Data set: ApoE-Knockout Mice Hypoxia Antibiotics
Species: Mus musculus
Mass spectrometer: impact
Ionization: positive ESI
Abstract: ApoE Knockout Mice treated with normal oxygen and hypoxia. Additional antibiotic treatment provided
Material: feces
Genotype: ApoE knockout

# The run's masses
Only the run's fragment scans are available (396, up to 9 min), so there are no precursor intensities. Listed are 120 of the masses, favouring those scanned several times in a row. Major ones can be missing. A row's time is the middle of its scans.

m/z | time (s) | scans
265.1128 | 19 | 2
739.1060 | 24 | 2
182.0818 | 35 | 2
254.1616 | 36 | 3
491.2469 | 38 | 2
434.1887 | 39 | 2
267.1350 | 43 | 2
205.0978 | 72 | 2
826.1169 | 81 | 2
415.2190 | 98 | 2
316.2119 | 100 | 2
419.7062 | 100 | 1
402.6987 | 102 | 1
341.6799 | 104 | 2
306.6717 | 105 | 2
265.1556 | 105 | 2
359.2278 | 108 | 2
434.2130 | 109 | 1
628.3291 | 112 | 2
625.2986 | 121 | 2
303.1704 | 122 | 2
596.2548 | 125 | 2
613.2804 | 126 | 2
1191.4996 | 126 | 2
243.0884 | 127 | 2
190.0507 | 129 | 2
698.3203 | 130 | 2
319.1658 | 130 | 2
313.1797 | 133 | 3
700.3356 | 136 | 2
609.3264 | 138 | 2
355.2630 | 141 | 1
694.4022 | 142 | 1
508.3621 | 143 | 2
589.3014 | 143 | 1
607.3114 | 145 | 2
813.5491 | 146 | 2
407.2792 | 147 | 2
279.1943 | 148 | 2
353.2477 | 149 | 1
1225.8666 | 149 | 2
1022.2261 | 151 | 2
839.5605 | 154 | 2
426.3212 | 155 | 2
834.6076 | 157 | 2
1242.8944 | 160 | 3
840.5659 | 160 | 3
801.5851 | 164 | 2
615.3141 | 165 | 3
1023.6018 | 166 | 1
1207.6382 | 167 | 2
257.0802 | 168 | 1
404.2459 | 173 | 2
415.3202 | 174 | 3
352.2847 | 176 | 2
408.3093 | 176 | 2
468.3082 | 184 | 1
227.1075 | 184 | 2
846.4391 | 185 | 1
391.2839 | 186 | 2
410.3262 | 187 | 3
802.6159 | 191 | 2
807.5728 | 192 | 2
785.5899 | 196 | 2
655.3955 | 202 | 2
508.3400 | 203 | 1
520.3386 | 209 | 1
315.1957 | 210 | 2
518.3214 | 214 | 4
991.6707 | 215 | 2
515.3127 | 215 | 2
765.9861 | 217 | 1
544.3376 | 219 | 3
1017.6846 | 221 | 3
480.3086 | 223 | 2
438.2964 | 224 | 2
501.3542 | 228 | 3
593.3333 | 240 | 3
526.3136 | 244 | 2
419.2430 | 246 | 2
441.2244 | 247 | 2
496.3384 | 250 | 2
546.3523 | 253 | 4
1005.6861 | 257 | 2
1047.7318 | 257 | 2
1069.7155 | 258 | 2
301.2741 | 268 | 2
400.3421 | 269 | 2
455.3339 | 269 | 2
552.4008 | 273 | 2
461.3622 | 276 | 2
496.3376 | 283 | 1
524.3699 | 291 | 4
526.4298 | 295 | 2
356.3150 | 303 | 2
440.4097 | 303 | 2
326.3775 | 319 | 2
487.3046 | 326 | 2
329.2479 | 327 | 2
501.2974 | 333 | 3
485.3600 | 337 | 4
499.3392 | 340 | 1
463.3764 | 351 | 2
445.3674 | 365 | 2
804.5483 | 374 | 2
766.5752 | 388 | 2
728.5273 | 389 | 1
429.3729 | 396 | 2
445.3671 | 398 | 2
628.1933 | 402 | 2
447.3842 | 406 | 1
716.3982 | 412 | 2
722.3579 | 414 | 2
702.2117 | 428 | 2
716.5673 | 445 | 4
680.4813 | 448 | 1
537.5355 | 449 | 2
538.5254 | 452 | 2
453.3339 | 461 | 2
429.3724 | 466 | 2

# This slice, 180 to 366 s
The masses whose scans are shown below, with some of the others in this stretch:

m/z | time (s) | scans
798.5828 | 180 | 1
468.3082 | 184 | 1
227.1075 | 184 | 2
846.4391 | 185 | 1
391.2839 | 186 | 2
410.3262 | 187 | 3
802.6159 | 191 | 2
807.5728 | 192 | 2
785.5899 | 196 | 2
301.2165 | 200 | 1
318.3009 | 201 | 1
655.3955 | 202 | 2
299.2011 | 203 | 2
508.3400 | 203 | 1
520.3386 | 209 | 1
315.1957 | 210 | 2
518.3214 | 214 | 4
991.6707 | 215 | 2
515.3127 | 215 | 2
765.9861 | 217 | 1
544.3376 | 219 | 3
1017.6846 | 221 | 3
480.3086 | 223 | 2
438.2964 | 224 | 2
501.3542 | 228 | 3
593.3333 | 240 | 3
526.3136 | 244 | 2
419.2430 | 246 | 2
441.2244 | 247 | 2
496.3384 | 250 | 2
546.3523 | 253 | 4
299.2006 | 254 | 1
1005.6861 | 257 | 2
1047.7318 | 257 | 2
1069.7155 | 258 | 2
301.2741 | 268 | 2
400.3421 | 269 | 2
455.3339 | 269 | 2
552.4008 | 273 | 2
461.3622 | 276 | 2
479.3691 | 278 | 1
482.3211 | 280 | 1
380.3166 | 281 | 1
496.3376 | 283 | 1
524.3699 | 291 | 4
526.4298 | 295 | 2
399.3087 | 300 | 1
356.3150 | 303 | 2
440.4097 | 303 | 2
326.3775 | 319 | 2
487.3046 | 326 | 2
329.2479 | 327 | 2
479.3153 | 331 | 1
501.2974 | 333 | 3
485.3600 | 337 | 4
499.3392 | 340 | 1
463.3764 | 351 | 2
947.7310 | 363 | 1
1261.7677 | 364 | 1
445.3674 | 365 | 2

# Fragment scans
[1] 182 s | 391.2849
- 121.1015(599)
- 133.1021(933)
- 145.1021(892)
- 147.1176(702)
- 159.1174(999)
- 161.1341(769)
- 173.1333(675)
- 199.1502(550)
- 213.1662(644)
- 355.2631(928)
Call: Ion formula C24H39O4+; adduct and structure open. Likely class: Steroids and steroid derivatives. May be an in-source fragment.
Fragment ions:
  355.2631 C24H35O2+ loss of 2 H2O
  173.1333 C13H17+
  159.1174 C12H15+
  147.1176 C11H15+
  145.1021 C11H13+
  133.1021 C10H13+
  121.1015 C9H13+

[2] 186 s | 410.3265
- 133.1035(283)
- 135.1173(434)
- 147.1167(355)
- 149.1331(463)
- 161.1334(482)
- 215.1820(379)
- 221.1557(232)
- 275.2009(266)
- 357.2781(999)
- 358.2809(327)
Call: Tentative: Deoxycholic acid (C24H40O4, [M+NH4]+), CC(CCC(=O)O)C1CCC2C3CCC4CC(O)CCC4(C)C3CC(O)C12C, or a close isomer. Class: Lipids and lipid-like molecules > Steroids and steroid derivatives.
Fragment ions:
  357.2781 C24H37O2+ loss of 2 H2O + NH3
  221.1557 C14H21O2+
  161.1334 C12H17+
  149.1331 C11H17+
  147.1167 C11H15+
  135.1173 C10H15+

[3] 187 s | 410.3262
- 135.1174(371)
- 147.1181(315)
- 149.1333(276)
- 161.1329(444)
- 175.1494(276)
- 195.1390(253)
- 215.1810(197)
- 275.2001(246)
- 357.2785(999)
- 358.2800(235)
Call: Tentative: Deoxycholic acid (C24H40O4, [M+NH4]+), CC(CCC(=O)O)C1CCC2C3CCC4CC(O)CCC4(C)C3CC(O)C12C, or a close isomer. The spectrum does not separate it from ChenoDeoxyCholic acid (CC(CCC(=O)O)C1CCC2C3C(O)CC4CC(O)CCC4(C)C3CCC12C). Belongs to Lipids and lipid-like molecules / Steroids and steroid derivatives.
Fragment ions:
  357.2785 C24H37O2+ loss of 2 H2O + NH3
  215.1810 C16H23+
  195.1390 C12H19O2+
  175.1494 C13H19+
  161.1329 C12H17+
  149.1333 C11H17+
  147.1181 C11H15+
  135.1174 C10H15+

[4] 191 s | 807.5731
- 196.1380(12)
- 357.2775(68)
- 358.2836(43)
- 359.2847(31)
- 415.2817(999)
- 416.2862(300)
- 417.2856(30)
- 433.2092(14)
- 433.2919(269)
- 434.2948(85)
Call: Appears at about the same time as scan 2, and the two masses fit one molecule, C24H40O4, as [M+NH4]+ there and [2M+Na]+ here. So this ion is probably C48H80NaO8+.
Fragment ions:
  415.2817 C24H40NaO4+
  357.2775 C22H38NaO2+

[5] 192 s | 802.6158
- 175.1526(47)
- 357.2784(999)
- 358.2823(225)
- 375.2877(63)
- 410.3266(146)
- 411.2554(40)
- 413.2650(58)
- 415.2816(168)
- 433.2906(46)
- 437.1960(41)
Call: Elutes with scan 2, and the two masses fit one molecule, C24H40O4, as [M+NH4]+ there and [2M+NH4]+ here. From this scan alone: Tentatively ChenoDeoxyCholic acid, CC(CCC(=O)O)C1CCC2C3C(O)CC4CC(O)CCC4(C)C3CCC12C or a related isomer (C24H40O4, [2M+NH4]+). Likely class: Steroids and steroid derivatives. Another ion of the same compound would help confirm this.
Fragment ions:
  433.2906 C33H37+
  410.3266 C24H44NO4+
  357.2784 C24H37O2+

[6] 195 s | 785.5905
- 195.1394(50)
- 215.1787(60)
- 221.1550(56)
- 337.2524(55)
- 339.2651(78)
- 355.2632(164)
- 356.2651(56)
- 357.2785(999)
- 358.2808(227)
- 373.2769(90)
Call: Ion formula C48H81O8+; adduct and structure open. Likely class: Steroids and steroid derivatives.
Fragment ions:
  373.2769 C24H37O3+
  357.2785 C24H37O2+
  355.2632 C24H35O2+
  337.2524 C24H33O+
  221.1550 C14H21O2+
  195.1394 C12H19O2+

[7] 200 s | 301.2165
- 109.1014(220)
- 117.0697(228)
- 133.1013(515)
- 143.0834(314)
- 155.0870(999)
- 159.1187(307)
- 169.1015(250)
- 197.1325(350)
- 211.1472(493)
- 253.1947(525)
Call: Tentative composition C20H29O2+. May be an in-source fragment.

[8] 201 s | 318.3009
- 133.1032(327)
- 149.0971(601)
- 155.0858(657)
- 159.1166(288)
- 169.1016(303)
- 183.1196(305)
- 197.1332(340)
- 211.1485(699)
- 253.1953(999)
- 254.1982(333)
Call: Ion formula C18H40NO3+; adduct and structure open. Another ion of the same compound would help confirm this. Some main peaks are unassigned, so the spectrum may be mixed.

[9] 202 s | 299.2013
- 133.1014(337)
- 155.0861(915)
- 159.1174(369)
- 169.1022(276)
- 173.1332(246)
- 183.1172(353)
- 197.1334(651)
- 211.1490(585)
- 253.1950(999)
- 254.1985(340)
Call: Ion formula C20H27O2+; adduct and structure open. Likely class: Prenol lipids.
Fragment ions:
  253.1950 C19H25+ loss of CH2O2
  211.1490 C16H19+ loss of C4H8O2
  197.1334 C15H17+
  183.1172 C14H15+
  173.1332 C13H17+
  169.1022 C13H13+
  159.1174 C12H15+
  155.0861 C12H11+
  133.1014 C10H13+

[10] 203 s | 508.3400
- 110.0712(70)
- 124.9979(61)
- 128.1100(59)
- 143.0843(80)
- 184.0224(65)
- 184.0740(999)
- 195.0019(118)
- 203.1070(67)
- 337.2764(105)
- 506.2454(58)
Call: Likely the lipid LPC 17:1 (C25H50NO7P, [M+H]+).
Fragment ions:
  337.2764 C21H37O3+
  203.1070 C13H15O2+
  184.0740 C5H15NO4P+

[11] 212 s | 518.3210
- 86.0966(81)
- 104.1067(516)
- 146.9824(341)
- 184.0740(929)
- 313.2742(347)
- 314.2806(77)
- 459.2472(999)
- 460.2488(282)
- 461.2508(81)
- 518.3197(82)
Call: Level 3: C24H50NO7P | [M+Na]+ | LPC 16:0 or isomer. Class: lysophosphatidylcholine.
Fragment ions:
  518.3197 C24H50NNaO7P+ precursor
  459.2472 C21H41NaO7P+ loss of C3H9N
  313.2742 C19H37O3+
  146.9824 C2H5NaO4P+
  104.1067 C5H14NO+
  86.0966 C5H12N+

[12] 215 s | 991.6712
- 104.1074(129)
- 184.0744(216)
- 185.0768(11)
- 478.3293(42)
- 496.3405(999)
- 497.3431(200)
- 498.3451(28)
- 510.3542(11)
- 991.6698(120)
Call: Comes out with scan 11, and the two masses fit one molecule, C24H50NO7P, as [M+Na]+ there and [2M+H]+ here. So this ion is probably C48H101N2O14P2+.
Fragment ions:
  991.6698 C48H101N2O14P2+ precursor
  478.3293 C24H49NO6P+
  184.0744 C5H15NO4P+
  104.1074 C5H14NO+

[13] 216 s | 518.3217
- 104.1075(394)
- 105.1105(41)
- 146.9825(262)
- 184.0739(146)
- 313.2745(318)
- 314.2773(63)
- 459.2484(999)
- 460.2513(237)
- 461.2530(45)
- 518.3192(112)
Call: [M+Na]+ of C24H50NO7P. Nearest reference: LPC 16:0; the fit is partial. Class: lysophosphatidylcholine.
Fragment ions:
  518.3192 C24H50NNaO7P+ precursor
  459.2484 C21H41NaO7P+ loss of C3H9N
  313.2745 C19H37O3+
  146.9825 C2H5NaO4P+
  104.1075 C5H14NO+

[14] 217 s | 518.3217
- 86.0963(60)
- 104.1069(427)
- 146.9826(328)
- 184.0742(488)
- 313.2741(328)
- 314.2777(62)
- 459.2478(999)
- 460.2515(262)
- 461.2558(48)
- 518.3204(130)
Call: Tentative: LPC 16:0 (C24H50NO7P, [M+Na]+). The spectrum gives chain length, not branching or attachment site. Belongs to lysophosphatidylcholine.
Fragment ions:
  518.3204 C24H50NNaO7P+ precursor
  459.2478 C21H41NaO7P+ loss of C3H9N
  313.2741 C19H37O3+
  146.9826 C2H5NaO4P+
  104.1069 C5H14NO+
  86.0963 C5H12N+

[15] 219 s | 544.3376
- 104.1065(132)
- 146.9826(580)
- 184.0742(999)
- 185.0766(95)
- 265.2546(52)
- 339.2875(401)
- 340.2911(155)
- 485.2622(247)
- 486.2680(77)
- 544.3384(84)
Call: Ion formula C26H52NNaO7P+; adduct and structure open. Likely class: Glycerophospholipids.
Fragment ions:
  544.3384 C26H52NNaO7P+ precursor
  339.2875 C19H40NaO3+
  265.2546 C18H33O+
  146.9826 C2H5NaO4P+
  104.1065 C5H14NO+

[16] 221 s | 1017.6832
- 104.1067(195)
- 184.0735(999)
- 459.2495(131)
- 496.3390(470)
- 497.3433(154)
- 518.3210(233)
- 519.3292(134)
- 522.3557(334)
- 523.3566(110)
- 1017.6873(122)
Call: Small ions: 104.1067 C5H14NO+. Often a marker: 104.1067 (choline); isomers are possible. No confident formula. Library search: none.

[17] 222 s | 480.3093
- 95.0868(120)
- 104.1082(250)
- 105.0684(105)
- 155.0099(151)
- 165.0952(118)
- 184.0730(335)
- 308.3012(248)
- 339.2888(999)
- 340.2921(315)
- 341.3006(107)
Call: Ion formula C23H47NO7P+; adduct and structure open. Likely class: Glycerophospholipids.
Fragment ions:
  339.2888 C21H39O3+
  184.0730 C5H15NO4P+
  155.0099 C3H8O5P+
  104.1082 C5H14NO+
  95.0868 C7H11+

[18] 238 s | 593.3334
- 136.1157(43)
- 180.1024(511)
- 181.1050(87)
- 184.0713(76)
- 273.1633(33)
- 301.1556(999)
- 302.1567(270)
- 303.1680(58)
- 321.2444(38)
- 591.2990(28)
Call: Likely formula C33H44N4O6 ([M+H]+, ion C33H45N4O6+). Likely class: Tetrapyrroles and derivatives.
Candidates for C33H44N4O6 [M+H]+, with the chance of each:
  Urobilinogen, CCC1=C(C)C(Cc2[nH]c(Cc3[nH]c(CC4NC(=O)C(C)=C4CC)c(C)c3CCC(=O)O)c(CCC(=O)O)c2C)NC1=O 45%
  other 55%
Fragment ions:
  303.1680 C12H23N4O5+
  301.1556 C17H21N2O3+
  184.0713 C7H10N3O3+
  180.1024 C10H14NO2+

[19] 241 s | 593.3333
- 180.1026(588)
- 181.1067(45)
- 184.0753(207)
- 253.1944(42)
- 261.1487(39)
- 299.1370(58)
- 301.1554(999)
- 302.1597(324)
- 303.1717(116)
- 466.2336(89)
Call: Likely formula C33H44N4O6 ([M+H]+, ion C33H45N4O6+). Likely class: Tetrapyrroles and derivatives.
Candidates for C33H44N4O6 [M+H]+, with the chance of each:
  Urobilinogen, CCC1=C(C)C(Cc2[nH]c(Cc3[nH]c(CC4NC(=O)C(C)=C4CC)c(C)c3CCC(=O)O)c(CCC(=O)O)c2C)NC1=O 45%
  other 55%
Fragment ions:
  466.2336 C26H32N3O5+
  303.1717 C17H23N2O3+
  301.1554 C17H21N2O3+
  299.1370 C12H19N4O5+
  253.1944 C19H25+
  180.1026 C10H14NO2+

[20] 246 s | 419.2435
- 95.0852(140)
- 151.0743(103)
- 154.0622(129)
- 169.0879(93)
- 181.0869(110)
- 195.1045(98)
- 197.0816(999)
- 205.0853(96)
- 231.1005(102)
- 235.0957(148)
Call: Ion formula C24H35O6+; adduct and structure open. Likely class: Prenol lipids.
Fragment ions:
  197.0816 C10H13O4+
  181.0869 C10H13O3+
  154.0622 C8H10O3+•
  95.0852 C7H11+

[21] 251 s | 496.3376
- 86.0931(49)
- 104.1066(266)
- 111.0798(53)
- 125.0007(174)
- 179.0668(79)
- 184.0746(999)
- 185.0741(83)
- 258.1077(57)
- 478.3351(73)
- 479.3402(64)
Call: Fragments are those of a lysophosphatidylcholine. Mass fits LPC 16:0, C24H50NO7P, as [M+H]+.
Fragment ions:
  184.0746 C5H15NO4P+
  125.0007 C2H6O4P+
  111.0798 C7H11O+
  104.1066 C5H14NO+

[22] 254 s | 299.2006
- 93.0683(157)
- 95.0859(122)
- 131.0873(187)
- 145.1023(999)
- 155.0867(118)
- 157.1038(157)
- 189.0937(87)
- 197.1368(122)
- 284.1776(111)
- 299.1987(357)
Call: Ion formula C20H27O2+; adduct and structure open.
Fragment ions:
  299.1987 C20H27O2+ precursor
  284.1776 C19H24O2+•
  155.0867 C12H11+
  145.1023 C11H13+
  95.0859 C7H11+

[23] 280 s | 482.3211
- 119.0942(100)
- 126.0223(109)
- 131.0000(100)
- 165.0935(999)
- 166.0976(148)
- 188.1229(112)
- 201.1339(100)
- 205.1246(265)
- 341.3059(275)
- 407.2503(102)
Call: Precursor loses C2H8NO4P to 341.3059. No confident formula. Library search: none.

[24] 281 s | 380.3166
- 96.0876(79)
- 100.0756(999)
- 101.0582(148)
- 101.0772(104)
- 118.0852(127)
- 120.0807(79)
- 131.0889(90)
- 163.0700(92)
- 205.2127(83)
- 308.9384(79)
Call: Small ions: 120.0807 C8H10N+. Formula candidates: C23H42NO3+, score 0.24. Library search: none.

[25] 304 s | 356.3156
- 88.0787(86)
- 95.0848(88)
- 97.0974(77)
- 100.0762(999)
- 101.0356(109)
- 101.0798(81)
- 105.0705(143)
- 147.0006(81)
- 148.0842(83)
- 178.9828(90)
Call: Likely formula C21H41NO3 ([M+H]+, ion C21H42NO3+).
Fragment ions:
  105.0705 C8H9+
  100.0762 C5H10NO+
  95.0848 C7H11+

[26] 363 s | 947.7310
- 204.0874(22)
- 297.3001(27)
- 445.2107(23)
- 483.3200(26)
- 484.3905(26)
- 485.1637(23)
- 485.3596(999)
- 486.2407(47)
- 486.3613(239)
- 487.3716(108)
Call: Tentative composition C58H100NaO8+. Another ion of the same compound would help confirm this.
Fragment ions:
  485.3596 C29H50NaO4+

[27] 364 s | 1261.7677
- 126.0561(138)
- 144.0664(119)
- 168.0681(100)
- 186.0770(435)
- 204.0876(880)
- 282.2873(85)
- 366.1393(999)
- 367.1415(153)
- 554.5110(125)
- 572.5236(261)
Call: Small ions: 144.0664 C6H10NO3+, 126.0561 C6H8NO2+. No confident formula. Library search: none.

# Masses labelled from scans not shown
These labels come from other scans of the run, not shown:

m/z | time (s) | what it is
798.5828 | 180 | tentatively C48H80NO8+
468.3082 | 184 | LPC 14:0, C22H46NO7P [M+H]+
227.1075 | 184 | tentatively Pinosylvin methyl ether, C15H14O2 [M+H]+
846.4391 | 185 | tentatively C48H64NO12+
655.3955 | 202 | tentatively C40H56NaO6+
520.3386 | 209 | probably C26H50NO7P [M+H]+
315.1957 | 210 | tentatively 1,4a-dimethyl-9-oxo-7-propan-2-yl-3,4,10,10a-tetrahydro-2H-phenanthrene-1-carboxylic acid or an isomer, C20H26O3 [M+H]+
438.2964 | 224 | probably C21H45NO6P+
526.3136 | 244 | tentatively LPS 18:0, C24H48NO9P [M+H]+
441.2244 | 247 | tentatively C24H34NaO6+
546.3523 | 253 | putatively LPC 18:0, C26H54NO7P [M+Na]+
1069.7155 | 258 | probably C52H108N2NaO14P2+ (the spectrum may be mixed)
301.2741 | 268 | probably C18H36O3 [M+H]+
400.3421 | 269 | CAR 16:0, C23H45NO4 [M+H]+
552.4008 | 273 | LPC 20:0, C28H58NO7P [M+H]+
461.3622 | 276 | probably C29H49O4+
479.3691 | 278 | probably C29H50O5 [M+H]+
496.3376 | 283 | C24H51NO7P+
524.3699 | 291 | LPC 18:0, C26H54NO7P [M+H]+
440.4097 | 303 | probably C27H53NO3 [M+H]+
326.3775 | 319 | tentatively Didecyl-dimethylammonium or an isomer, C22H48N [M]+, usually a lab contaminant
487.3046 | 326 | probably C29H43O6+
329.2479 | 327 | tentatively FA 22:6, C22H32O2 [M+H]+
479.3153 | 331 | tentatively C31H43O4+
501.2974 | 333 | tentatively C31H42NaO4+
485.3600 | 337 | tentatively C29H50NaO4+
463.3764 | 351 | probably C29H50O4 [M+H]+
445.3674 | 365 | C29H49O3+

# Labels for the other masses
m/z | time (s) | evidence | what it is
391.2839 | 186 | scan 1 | C24H39O4+
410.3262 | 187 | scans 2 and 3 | tentatively Deoxycholic acid or an isomer, C24H40O4 [M+NH4]+
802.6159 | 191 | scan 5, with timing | tentatively ChenoDeoxyCholic acid or an isomer, C24H40O4 [2M+NH4]+, though it may just be [2M+NH4]+ of the molecule that gives 410.3262 (tentatively Deoxycholic acid or an isomer)
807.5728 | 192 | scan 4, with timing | probably [2M+Na]+ of the molecule that gives 410.3262 (tentatively Deoxycholic acid or an isomer)
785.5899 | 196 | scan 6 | C48H81O8+
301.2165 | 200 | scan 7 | tentatively C20H29O2+
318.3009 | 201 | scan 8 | probably C18H40NO3+ (the spectrum may be mixed)
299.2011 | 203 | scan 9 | C20H27O2+
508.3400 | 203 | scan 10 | likely LPC 17:1, C25H50NO7P [M+H]+
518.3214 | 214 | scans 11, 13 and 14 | tentatively LPC 16:0 or an isomer, C24H50NO7P [M+Na]+
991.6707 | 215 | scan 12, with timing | probably [2M+H]+ of the molecule that gives 518.3214 (tentatively LPC 16:0 or an isomer)
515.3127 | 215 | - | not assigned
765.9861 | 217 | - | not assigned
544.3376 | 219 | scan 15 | C26H52NNaO7P+
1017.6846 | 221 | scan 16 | not assigned
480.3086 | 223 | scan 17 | C23H47NO7P+
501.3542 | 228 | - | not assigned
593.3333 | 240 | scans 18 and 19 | probably C33H44N4O6 [M+H]+
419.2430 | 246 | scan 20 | C24H35O6+
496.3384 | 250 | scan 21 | LPC 16:0, C24H50NO7P [M+H]+
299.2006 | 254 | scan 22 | C20H27O2+
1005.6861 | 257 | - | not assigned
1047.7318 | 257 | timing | probably [2M+H]+ of the molecule that gives 546.3523 (putatively LPC 18:0)
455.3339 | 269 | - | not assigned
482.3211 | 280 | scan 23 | not assigned
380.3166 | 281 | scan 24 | not assigned
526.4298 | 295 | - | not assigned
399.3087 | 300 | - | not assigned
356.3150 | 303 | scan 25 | probably C21H41NO3 [M+H]+
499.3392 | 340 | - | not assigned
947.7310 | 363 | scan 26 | tentatively C58H100NaO8+
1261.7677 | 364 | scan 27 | not assigned

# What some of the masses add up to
- At 187 s, 2 masses probably come from one molecule, tentatively Deoxycholic acid or an isomer (C24H40O4): 410.3262 [M+NH4]+ and 807.5728 [2M+Na]+.
- At 214 s, 2 masses probably come from one molecule, tentatively LPC 16:0 or an isomer (C24H50NO7P): 518.3214 [M+Na]+ and 991.6707 [2M+H]+.
- At 253 s, 2 masses probably come from one molecule, putatively LPC 18:0 (C26H54NO7P): 546.3523 [M+Na]+ and 1047.7318 [2M+H]+.